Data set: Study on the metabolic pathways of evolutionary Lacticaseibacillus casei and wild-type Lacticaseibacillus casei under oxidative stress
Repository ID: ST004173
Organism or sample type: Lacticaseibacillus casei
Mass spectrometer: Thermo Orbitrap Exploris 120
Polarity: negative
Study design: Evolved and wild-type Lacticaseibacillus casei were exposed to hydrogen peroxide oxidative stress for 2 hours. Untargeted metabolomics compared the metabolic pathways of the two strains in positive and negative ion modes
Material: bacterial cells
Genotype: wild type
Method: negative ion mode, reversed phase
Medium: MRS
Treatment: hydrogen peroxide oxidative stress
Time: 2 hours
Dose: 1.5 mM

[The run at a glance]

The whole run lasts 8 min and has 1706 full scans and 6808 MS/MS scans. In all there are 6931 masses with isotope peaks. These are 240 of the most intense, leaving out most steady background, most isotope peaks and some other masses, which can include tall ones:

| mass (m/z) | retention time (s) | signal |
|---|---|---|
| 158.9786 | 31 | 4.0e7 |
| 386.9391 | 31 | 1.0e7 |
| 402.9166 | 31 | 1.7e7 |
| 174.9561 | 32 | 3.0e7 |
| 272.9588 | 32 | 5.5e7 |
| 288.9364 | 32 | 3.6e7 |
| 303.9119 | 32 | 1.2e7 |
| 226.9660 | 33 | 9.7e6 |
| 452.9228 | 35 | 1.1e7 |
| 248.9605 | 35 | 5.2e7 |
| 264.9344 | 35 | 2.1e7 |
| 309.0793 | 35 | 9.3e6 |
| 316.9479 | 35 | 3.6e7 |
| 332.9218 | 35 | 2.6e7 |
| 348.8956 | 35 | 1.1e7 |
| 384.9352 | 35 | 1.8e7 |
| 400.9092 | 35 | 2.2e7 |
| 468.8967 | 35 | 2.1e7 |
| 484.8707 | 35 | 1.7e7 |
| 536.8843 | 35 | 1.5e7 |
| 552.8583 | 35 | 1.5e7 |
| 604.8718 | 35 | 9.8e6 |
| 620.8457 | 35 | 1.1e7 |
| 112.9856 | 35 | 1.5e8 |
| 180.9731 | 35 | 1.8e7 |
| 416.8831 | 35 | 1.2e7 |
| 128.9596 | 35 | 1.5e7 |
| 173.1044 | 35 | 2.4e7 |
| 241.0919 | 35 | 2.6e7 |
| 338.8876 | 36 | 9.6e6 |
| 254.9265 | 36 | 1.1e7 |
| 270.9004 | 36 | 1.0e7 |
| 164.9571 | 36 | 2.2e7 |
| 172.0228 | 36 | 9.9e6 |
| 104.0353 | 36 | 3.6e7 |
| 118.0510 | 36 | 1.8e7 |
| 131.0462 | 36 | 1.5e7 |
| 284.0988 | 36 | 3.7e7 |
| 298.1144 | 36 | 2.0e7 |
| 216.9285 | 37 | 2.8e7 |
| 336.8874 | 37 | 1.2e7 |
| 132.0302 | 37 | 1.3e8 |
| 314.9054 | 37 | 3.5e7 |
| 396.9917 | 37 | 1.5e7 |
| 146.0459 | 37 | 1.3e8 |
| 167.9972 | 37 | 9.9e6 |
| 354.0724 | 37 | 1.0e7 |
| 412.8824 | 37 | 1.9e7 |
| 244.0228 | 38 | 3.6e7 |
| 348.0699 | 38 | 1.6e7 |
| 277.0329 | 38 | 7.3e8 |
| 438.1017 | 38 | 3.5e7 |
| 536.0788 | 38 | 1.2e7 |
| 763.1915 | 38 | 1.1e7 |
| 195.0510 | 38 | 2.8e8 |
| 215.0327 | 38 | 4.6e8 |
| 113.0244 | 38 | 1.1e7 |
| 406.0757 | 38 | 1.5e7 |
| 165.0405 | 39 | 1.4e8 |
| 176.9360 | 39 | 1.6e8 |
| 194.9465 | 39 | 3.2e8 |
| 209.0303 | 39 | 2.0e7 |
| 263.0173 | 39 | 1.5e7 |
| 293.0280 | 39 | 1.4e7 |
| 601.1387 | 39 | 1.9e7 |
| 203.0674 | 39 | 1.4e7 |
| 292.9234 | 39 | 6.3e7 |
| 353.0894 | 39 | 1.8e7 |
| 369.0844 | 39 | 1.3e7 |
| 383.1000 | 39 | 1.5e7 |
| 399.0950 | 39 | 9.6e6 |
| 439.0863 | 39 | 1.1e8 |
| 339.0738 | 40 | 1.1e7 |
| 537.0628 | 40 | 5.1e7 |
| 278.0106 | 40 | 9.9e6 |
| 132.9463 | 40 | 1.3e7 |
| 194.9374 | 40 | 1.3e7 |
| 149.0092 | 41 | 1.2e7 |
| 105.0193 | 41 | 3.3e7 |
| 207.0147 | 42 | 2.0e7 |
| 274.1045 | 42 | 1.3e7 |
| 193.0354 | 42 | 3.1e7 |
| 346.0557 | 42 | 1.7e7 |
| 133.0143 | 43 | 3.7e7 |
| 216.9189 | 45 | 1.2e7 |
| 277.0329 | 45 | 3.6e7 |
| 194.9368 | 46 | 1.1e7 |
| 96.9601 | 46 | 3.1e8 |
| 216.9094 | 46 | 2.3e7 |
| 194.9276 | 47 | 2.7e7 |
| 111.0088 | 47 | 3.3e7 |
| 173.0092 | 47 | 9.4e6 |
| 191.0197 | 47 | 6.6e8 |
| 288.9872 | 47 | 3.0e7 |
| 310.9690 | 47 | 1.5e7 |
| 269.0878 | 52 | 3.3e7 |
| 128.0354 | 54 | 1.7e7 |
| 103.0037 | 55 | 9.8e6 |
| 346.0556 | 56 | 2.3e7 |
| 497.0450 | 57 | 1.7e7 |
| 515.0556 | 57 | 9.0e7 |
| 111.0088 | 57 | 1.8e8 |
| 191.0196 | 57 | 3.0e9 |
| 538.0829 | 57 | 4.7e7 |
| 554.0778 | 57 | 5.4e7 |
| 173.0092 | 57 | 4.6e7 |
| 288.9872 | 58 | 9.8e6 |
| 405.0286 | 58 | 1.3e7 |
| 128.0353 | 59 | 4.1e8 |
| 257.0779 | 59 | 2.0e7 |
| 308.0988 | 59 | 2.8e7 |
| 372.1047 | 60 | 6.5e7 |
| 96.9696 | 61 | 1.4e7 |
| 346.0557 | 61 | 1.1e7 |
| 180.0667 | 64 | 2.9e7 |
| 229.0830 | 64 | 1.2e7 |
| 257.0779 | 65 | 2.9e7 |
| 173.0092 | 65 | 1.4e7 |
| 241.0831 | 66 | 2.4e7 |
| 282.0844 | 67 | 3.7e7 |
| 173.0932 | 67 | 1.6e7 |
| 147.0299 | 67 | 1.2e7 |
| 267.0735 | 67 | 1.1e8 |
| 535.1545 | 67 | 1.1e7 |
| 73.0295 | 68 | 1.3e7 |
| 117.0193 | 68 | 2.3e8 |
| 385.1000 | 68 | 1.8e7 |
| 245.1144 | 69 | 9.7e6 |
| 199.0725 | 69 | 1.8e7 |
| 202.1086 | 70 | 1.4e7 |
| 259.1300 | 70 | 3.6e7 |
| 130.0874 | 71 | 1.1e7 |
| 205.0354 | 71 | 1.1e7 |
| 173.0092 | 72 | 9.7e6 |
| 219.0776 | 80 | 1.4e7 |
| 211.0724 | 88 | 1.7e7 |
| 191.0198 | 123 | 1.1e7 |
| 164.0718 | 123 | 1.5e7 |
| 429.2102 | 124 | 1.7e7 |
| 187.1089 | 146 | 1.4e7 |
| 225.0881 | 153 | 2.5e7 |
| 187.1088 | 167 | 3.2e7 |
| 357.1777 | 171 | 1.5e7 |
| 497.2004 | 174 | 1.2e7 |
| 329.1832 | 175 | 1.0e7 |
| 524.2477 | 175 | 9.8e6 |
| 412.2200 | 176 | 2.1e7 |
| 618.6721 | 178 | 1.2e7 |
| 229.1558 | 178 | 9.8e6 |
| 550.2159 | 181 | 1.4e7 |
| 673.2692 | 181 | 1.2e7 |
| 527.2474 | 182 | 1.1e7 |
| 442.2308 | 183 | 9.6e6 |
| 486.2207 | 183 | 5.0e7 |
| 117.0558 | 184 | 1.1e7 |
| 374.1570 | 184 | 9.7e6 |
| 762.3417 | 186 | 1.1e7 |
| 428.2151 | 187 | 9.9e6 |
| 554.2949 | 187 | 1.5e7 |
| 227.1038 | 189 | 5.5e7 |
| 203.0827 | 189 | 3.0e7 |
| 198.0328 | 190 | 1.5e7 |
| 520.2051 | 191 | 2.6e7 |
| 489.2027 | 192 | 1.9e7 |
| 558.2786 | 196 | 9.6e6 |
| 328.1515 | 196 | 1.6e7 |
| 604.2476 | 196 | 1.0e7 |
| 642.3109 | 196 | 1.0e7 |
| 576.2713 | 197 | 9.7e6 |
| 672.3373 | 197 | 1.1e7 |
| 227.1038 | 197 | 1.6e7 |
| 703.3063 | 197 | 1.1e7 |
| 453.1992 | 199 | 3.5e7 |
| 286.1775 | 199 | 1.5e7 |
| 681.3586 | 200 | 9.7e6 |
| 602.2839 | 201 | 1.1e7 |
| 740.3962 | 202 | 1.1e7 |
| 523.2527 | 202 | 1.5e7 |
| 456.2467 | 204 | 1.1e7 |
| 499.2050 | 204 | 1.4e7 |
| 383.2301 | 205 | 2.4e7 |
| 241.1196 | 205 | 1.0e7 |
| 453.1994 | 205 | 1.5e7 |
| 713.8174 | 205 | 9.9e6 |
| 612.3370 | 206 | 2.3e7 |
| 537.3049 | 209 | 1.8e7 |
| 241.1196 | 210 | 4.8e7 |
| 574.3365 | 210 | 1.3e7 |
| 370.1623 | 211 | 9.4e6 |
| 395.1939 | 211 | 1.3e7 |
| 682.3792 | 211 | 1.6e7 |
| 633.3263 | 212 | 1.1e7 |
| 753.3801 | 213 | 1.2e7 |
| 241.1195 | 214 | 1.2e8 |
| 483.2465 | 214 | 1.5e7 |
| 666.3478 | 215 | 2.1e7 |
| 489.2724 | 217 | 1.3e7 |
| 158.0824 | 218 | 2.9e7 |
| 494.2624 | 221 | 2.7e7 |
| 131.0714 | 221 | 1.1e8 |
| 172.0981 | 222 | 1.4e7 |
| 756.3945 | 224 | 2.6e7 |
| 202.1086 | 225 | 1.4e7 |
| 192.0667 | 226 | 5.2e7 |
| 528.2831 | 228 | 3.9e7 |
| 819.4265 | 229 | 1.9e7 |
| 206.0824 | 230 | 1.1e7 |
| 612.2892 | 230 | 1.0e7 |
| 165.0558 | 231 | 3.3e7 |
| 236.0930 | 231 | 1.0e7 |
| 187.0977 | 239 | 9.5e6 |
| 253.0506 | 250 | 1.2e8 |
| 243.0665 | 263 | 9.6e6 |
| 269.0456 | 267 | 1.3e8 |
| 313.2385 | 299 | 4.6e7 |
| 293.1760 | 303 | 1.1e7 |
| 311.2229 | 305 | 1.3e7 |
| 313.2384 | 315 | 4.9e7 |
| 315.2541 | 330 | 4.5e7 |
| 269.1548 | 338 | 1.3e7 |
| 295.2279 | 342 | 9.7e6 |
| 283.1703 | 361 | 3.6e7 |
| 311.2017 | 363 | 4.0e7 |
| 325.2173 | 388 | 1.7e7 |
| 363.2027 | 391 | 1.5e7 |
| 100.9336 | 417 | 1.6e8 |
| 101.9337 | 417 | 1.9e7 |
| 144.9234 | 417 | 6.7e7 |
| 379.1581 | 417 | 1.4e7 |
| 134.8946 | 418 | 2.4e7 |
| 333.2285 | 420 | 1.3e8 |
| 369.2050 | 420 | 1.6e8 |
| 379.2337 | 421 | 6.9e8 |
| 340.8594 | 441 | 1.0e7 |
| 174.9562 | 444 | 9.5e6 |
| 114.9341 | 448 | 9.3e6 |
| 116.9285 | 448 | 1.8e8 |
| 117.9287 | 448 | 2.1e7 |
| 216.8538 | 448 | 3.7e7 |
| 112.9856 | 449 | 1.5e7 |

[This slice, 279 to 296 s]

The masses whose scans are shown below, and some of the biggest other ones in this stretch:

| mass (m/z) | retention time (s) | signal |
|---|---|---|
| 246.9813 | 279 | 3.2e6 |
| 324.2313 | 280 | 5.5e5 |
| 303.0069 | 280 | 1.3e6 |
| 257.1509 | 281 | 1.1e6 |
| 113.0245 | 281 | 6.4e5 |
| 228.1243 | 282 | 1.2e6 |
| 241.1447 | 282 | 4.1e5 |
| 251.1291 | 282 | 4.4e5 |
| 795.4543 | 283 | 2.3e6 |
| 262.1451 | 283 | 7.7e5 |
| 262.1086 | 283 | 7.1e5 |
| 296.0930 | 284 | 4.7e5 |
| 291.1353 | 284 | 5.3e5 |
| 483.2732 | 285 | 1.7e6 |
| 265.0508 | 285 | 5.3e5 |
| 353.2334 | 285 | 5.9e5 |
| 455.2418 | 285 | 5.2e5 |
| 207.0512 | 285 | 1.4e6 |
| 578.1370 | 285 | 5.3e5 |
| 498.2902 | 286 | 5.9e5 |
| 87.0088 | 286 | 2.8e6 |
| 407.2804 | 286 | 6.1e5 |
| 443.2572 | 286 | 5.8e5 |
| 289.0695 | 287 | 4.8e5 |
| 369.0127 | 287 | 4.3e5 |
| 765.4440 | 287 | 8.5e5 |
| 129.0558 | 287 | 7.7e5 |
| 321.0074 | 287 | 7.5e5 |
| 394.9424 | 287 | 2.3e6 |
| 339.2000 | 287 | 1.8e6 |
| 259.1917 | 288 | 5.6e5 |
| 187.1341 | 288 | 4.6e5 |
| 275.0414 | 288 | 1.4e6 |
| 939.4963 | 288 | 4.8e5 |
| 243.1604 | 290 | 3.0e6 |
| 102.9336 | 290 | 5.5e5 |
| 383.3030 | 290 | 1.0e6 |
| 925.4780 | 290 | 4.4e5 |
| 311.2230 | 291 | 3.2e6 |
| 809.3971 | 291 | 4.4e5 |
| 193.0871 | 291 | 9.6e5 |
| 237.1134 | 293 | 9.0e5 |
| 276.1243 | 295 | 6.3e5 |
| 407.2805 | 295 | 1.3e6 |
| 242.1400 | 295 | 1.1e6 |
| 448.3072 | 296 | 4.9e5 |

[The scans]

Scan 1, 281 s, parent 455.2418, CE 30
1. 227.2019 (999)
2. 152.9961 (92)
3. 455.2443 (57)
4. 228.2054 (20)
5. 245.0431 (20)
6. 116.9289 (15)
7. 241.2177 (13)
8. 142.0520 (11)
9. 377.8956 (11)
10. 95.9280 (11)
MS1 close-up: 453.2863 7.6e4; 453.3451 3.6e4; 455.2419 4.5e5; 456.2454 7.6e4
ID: Lipid: LPG 14:0 (C20H41O9P, [M-H]-).
Annotated peaks:
m/z 152.9961 C3H6O5P-
m/z 227.2019 C14H27O2-
m/z 455.2443 precursor

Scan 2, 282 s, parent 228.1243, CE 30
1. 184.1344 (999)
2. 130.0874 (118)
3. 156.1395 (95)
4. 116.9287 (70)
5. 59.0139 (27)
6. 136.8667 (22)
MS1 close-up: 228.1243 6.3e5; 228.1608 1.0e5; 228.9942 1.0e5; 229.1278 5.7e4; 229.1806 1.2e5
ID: C11H18NO4-; most likely C11H19NO4 as [M-H]-. No structure assigned.
Annotated peaks:
m/z 130.0874 C6H12NO2- (C5H6O2 lost)
m/z 156.1395 C9H18NO- (C2O3 lost)
m/z 184.1344 C10H18NO2- (CO2 lost)

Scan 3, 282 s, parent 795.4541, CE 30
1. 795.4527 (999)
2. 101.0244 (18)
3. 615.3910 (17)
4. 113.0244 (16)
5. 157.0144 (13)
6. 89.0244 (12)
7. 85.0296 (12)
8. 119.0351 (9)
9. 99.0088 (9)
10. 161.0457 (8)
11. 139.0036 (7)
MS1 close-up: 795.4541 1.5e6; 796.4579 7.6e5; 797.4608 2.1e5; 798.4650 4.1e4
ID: C42H67O14-; most likely C42H68O14 as [M-H]-. No structure assigned. Likely class: Prenol lipids.
Annotated peaks:
m/z 85.0296 C4H5O2-
m/z 89.0244 C3H5O3-
m/z 99.0088 C4H3O3-
m/z 101.0244 C4H5O3-
m/z 113.0244 C5H5O3-
m/z 119.0351 C4H7O4-
m/z 157.0144 C6H5O5-
m/z 161.0457 C6H9O5-
m/z 615.3910 C36H55O8- (C6H12O6 lost)
m/z 795.4527 precursor

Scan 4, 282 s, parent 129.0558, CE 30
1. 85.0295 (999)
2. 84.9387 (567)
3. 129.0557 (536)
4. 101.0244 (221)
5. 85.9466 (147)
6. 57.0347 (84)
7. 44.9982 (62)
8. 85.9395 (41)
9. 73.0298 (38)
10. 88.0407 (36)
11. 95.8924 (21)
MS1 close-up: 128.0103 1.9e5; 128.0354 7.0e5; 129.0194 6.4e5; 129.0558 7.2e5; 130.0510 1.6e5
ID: Ion formula C6H9O3-; adduct and structure open.
Annotated peaks:
m/z 44.9982 CHO2- (C5H8O lost)
m/z 57.0347 C3H5O- (C3H4O2 lost)
m/z 85.0295 C4H5O2- (C2H4O lost)
m/z 101.0244 C4H5O3- (C2H4 lost)
m/z 129.0557 precursor

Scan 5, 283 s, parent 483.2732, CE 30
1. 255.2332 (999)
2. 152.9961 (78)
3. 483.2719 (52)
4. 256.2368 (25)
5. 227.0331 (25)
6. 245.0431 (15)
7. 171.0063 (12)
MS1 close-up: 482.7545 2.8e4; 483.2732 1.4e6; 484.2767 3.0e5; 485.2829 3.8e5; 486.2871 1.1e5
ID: Lipid: LPG 16:0 (C22H45O9P, [M-H]-). The spectrum gives chain length, not branching or attachment site.
Annotated peaks:
m/z 152.9961 C3H6O5P-
m/z 255.2332 C16H31O2-
m/z 483.2719 precursor

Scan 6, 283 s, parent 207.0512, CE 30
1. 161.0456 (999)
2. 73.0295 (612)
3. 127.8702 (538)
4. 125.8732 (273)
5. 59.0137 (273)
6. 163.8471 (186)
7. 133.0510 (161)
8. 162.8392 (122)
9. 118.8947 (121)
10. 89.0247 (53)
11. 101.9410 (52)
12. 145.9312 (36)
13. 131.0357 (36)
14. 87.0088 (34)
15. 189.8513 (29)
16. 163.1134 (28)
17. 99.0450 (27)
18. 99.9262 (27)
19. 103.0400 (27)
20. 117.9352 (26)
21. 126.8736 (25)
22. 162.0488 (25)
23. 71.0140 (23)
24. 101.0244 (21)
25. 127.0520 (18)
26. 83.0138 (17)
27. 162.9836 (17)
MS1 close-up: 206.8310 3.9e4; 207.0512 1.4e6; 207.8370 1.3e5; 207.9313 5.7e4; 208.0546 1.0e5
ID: Ion formula C7H11O7-; adduct and structure open.
Annotated peaks:
m/z 59.0137 C2H3O2- (C5H8O5 lost)
m/z 73.0295 C3H5O2- (C4H6O5 lost)
m/z 89.0247 C3H5O3- (C4H6O4 lost)
m/z 133.0510 C5H9O4- (C2H2O3 lost)
m/z 161.0456 C6H9O5- (CH2O2 lost)

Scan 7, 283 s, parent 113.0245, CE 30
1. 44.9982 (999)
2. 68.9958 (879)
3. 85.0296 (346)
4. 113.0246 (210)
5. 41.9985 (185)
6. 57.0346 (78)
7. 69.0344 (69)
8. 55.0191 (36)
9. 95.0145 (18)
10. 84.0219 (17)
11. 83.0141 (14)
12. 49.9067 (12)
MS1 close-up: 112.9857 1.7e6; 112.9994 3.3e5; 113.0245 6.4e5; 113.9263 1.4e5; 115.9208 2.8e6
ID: Ion formula C5H5O3-; adduct and structure open. Possibly formed in the source.
Annotated peaks:
m/z 44.9982 CHO2- (C4H4O lost)
m/z 57.0346 C3H5O- (C2O2 lost)
m/z 69.0344 C4H5O- (CO2 lost)
m/z 85.0296 C4H5O2- (CO lost)
m/z 113.0246 precursor

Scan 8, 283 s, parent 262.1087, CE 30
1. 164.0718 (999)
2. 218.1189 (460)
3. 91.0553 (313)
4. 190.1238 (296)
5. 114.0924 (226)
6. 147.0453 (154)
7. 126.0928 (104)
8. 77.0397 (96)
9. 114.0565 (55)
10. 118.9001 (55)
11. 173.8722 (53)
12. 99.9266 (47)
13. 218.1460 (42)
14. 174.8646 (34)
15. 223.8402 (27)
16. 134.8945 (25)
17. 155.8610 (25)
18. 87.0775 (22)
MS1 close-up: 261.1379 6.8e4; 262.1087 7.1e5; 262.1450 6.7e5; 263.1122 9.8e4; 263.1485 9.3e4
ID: C14H16NO4-; most likely C14H17NO4 as [M-H]-. No structure assigned.
Annotated peaks:
m/z 77.0397 C6H5- (C8H11NO4 lost)
m/z 91.0553 C7H7- (C7H9NO4 lost)
m/z 114.0565 C5H8NO2- (C9H8O2 lost)
m/z 114.0924 C6H12NO- (C8H4O3 lost)
m/z 126.0928 C7H12NO- (C7H4O3 lost)
m/z 147.0453 C9H7O2- (C5H9NO2 lost)
m/z 164.0718 C9H10NO2- (C5H6O2 lost)
m/z 190.1238 C12H16NO- (C2O3 lost)
m/z 218.1189 C13H16NO2- (CO2 lost)
Structure candidates for C14H17NO4 [M-H]-, most likely first:
2-(2-oxopentanoylamino)-3-phenylpropanoic acid, CCCC(=O)C(=O)NC(Cc1ccccc1)C(=O)O, p=0.14
CC(C)C(=O)C(=O)NC(Cc1ccccc1)C(=O)O (in silico), p=0.06
other, p=0.80

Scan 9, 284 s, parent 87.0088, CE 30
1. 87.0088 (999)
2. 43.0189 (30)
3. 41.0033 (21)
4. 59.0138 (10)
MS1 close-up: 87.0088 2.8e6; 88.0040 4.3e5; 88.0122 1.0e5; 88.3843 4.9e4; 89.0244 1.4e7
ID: Ion formula C3H3O3-; adduct and structure open.
Annotated peaks:
m/z 41.0033 C2HO- (CH2O2 lost)
m/z 43.0189 C2H3O- (CO2 lost)
m/z 59.0138 C2H3O2- (CO lost)
m/z 87.0088 precursor

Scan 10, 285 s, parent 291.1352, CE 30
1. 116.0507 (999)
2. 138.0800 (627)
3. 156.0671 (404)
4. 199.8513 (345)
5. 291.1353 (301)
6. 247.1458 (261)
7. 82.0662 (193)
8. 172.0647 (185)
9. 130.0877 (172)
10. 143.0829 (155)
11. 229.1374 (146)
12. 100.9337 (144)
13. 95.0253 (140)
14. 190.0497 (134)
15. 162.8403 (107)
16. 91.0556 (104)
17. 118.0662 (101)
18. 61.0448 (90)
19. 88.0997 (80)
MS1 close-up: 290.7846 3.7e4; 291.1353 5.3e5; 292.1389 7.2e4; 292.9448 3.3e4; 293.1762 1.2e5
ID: C15H19N2O4-; most likely C15H20N2O4 as [M-H]-. No structure assigned.
Annotated peaks:
m/z 82.0662 C5H8N-
m/z 91.0556 C7H7-
m/z 95.0253 C4H3N2O- (C11H16O3 lost)
m/z 116.0507 C8H6N- (C7H13NO4 lost)
m/z 118.0662 C8H8N- (C7H11NO4 lost)
m/z 130.0877 C6H12NO2- (C9H7NO2 lost)
m/z 138.0800 C7H10N2O-•
m/z 143.0829 C6H11N2O2- (C9H8O2 lost)
m/z 156.0671 C7H10NO3- (C8H9NO lost)
m/z 172.0647 C10H8N2O-•
m/z 247.1458 C14H19N2O2- (CO2 lost)
m/z 291.1353 precursor
Structure candidates for C15H20N2O4 [M-H]-, most likely first:
CC(C)CC(=NO)C(=O)NC(Cc1ccccc1)C(=O)O, p=0.35
other, p=0.65

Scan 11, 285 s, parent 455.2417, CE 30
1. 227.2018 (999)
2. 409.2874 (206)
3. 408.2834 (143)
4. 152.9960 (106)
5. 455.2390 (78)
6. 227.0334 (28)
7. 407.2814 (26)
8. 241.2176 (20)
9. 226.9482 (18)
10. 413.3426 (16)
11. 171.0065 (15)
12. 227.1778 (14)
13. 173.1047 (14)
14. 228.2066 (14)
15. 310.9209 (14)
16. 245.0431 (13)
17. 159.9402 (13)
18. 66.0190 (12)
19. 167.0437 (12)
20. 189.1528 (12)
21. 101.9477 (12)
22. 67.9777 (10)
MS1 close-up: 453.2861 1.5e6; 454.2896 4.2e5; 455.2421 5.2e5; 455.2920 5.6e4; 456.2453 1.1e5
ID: Level 3: LPG 14:0 | C20H41O9P | [M-H]-.
Annotated peaks:
m/z 152.9960 C3H6O5P-
m/z 227.2018 C14H27O2-
m/z 455.2390 precursor

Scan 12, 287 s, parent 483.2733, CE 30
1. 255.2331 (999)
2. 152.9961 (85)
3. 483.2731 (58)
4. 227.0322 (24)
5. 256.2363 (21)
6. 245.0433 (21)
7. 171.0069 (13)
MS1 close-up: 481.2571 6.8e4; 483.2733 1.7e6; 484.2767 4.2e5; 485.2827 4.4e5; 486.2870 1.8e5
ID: Fragments are those of a lysophosphatidylglycerol. Mass fits LPG 16:0, C22H45O9P, as [M-H]-.
Annotated peaks:
m/z 152.9961 C3H6O5P-
m/z 255.2331 C16H31O2-
m/z 483.2731 precursor

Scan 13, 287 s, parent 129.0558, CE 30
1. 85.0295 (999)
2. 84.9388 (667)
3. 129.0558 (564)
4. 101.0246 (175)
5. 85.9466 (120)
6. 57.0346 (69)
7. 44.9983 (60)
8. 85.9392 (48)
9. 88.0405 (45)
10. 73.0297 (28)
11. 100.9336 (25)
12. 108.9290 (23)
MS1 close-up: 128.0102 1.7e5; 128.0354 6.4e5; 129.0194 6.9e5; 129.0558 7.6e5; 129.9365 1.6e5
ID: Ion formula C6H9O3-; adduct and structure open.
Annotated peaks:
m/z 44.9983 CHO2- (C5H8O lost)
m/z 57.0346 C3H5O- (C3H4O2 lost)
m/z 85.0295 C4H5O2- (C2H4O lost)
m/z 101.0246 C4H5O3- (C2H4 lost)
m/z 129.0558 precursor

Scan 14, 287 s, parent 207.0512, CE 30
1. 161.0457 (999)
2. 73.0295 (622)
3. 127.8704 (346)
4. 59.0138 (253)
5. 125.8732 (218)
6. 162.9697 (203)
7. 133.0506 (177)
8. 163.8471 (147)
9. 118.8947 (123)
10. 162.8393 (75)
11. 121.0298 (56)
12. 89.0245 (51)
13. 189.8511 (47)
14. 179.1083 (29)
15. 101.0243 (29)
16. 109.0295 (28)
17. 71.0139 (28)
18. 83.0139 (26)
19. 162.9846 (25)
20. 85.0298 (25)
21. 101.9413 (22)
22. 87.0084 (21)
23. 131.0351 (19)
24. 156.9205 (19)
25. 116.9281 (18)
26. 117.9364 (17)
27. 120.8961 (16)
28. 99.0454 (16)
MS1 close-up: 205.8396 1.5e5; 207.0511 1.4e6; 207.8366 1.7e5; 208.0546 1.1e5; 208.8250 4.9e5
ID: Ion formula C7H11O7-; adduct and structure open.
Annotated peaks:
m/z 59.0138 C2H3O2- (C5H8O5 lost)
m/z 73.0295 C3H5O2- (C4H6O5 lost)
m/z 89.0245 C3H5O3- (C4H6O4 lost)
m/z 133.0506 C5H9O4- (C2H2O3 lost)
m/z 161.0457 C6H9O5- (CH2O2 lost)

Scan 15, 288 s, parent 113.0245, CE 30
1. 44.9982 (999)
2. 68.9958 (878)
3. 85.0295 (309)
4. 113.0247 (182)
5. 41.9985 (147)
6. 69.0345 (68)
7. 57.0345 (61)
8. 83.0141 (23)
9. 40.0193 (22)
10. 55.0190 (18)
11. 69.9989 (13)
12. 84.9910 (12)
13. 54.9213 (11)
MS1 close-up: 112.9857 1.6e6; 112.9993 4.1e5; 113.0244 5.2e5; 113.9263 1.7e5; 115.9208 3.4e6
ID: Ion formula C5H5O3-; adduct and structure open. Possibly formed in the source.
Annotated peaks:
m/z 44.9982 CHO2- (C4H4O lost)
m/z 57.0345 C3H5O- (C2O2 lost)
m/z 69.0345 C4H5O- (CO2 lost)
m/z 85.0295 C4H5O2- (CO lost)
m/z 113.0247 precursor

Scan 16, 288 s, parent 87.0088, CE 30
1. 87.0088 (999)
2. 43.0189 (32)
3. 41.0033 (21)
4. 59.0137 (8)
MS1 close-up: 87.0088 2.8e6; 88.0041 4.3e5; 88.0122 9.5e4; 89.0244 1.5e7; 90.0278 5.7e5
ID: Ion formula C3H3O3-; adduct and structure open.
Annotated peaks:
m/z 41.0033 C2HO- (CH2O2 lost)
m/z 43.0189 C2H3O- (CO2 lost)
m/z 59.0137 C2H3O2- (CO lost)
m/z 87.0088 precursor

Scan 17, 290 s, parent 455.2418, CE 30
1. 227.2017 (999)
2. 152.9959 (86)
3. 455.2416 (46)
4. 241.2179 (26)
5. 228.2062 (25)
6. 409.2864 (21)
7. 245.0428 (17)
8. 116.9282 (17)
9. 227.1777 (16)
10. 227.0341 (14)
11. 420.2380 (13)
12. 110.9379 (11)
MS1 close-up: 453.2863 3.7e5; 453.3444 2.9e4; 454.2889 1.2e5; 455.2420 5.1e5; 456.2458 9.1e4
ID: LPG 14:0, C20H41O9P, [M-H]-; lysophosphatidylglycerol by its class-specific fragments. Branching and the place of the chain on the backbone are not determined.
Annotated peaks:
m/z 152.9959 C3H6O5P-
m/z 227.2017 C14H27O2-
m/z 455.2416 precursor

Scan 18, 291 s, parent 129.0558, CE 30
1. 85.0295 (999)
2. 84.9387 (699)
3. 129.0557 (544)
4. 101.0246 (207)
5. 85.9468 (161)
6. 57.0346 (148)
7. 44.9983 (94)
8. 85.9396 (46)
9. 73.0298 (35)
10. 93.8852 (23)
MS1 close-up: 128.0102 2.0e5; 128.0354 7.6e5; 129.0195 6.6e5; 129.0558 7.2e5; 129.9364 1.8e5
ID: Ion formula C6H9O3-; adduct and structure open.
Annotated peaks:
m/z 44.9983 CHO2- (C5H8O lost)
m/z 57.0346 C3H5O- (C3H4O2 lost)
m/z 85.0295 C4H5O2- (C2H4O lost)
m/z 101.0246 C4H5O3- (C2H4 lost)
m/z 129.0557 precursor

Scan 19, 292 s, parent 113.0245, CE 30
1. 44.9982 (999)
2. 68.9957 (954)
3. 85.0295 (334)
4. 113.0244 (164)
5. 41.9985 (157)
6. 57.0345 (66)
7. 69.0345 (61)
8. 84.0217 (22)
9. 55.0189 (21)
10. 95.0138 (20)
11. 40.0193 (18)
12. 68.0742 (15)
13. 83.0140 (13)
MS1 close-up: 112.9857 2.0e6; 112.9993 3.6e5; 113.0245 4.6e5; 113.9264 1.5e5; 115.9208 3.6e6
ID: Ion formula C5H5O3-; adduct and structure open.
Annotated peaks:
m/z 44.9982 CHO2- (C4H4O lost)
m/z 57.0345 C3H5O- (C2O2 lost)
m/z 69.0345 C4H5O- (CO2 lost)
m/z 85.0295 C4H5O2- (CO lost)
m/z 113.0244 precursor

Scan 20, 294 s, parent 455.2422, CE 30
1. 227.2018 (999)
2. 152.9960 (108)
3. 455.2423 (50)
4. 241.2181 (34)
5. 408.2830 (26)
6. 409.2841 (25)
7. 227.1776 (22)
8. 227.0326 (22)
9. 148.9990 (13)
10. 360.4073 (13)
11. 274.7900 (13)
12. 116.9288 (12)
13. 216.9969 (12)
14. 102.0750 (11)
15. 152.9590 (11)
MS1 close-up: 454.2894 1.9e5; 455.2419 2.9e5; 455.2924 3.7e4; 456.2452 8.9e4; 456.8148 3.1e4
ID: Fragments are those of a lysophosphatidylglycerol. Mass fits LPG 14:0, C20H41O9P, as [M-H]-.
Annotated peaks:
m/z 152.9960 C3H6O5P-
m/z 227.2018 C14H27O2-
m/z 455.2423 precursor

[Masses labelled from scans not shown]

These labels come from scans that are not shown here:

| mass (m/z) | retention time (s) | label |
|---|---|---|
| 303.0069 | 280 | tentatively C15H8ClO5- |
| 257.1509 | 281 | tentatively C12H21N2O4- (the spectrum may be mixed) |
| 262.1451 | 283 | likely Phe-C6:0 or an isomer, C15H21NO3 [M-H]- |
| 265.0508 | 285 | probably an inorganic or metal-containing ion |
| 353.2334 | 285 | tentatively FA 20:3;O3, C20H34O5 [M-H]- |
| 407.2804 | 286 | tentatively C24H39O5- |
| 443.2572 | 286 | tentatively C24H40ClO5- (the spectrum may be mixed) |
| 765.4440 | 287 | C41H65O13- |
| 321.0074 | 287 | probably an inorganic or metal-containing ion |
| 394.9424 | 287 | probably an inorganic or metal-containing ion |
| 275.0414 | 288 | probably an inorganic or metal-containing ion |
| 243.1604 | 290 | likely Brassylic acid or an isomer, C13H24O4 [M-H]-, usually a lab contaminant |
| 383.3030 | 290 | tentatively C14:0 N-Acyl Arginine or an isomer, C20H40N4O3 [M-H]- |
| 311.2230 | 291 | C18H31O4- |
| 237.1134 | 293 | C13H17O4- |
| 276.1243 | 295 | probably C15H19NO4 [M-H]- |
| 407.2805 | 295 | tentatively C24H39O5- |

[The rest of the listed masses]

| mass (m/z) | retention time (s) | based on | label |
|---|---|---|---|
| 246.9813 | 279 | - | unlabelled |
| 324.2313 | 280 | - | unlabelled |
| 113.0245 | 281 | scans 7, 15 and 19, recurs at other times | C5H5O3- (perhaps background, or a peak's tail) |
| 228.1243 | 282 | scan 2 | probably C11H19NO4 [M-H]- |
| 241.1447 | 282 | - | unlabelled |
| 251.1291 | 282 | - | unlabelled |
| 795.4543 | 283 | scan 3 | probably C42H68O14 [M-H]- |
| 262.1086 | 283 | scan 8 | probably C14H17NO4 [M-H]- |
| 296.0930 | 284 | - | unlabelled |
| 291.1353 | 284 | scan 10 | probably C15H20N2O4 [M-H]- |
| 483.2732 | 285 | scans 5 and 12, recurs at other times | LPG 16:0, C22H45O9P [M-H]- (perhaps background, or a peak's tail) |
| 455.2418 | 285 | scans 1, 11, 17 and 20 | LPG 14:0, C20H41O9P [M-H]- |
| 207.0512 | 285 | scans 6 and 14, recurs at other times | C7H11O7- (perhaps background, or a peak's tail) |
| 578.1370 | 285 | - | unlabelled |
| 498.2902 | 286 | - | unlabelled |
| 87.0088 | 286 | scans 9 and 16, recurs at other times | C3H3O3- (perhaps background, or a peak's tail) |
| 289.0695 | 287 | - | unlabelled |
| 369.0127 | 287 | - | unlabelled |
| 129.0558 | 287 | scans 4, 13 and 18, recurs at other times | C6H9O3- (perhaps background, or a peak's tail) |
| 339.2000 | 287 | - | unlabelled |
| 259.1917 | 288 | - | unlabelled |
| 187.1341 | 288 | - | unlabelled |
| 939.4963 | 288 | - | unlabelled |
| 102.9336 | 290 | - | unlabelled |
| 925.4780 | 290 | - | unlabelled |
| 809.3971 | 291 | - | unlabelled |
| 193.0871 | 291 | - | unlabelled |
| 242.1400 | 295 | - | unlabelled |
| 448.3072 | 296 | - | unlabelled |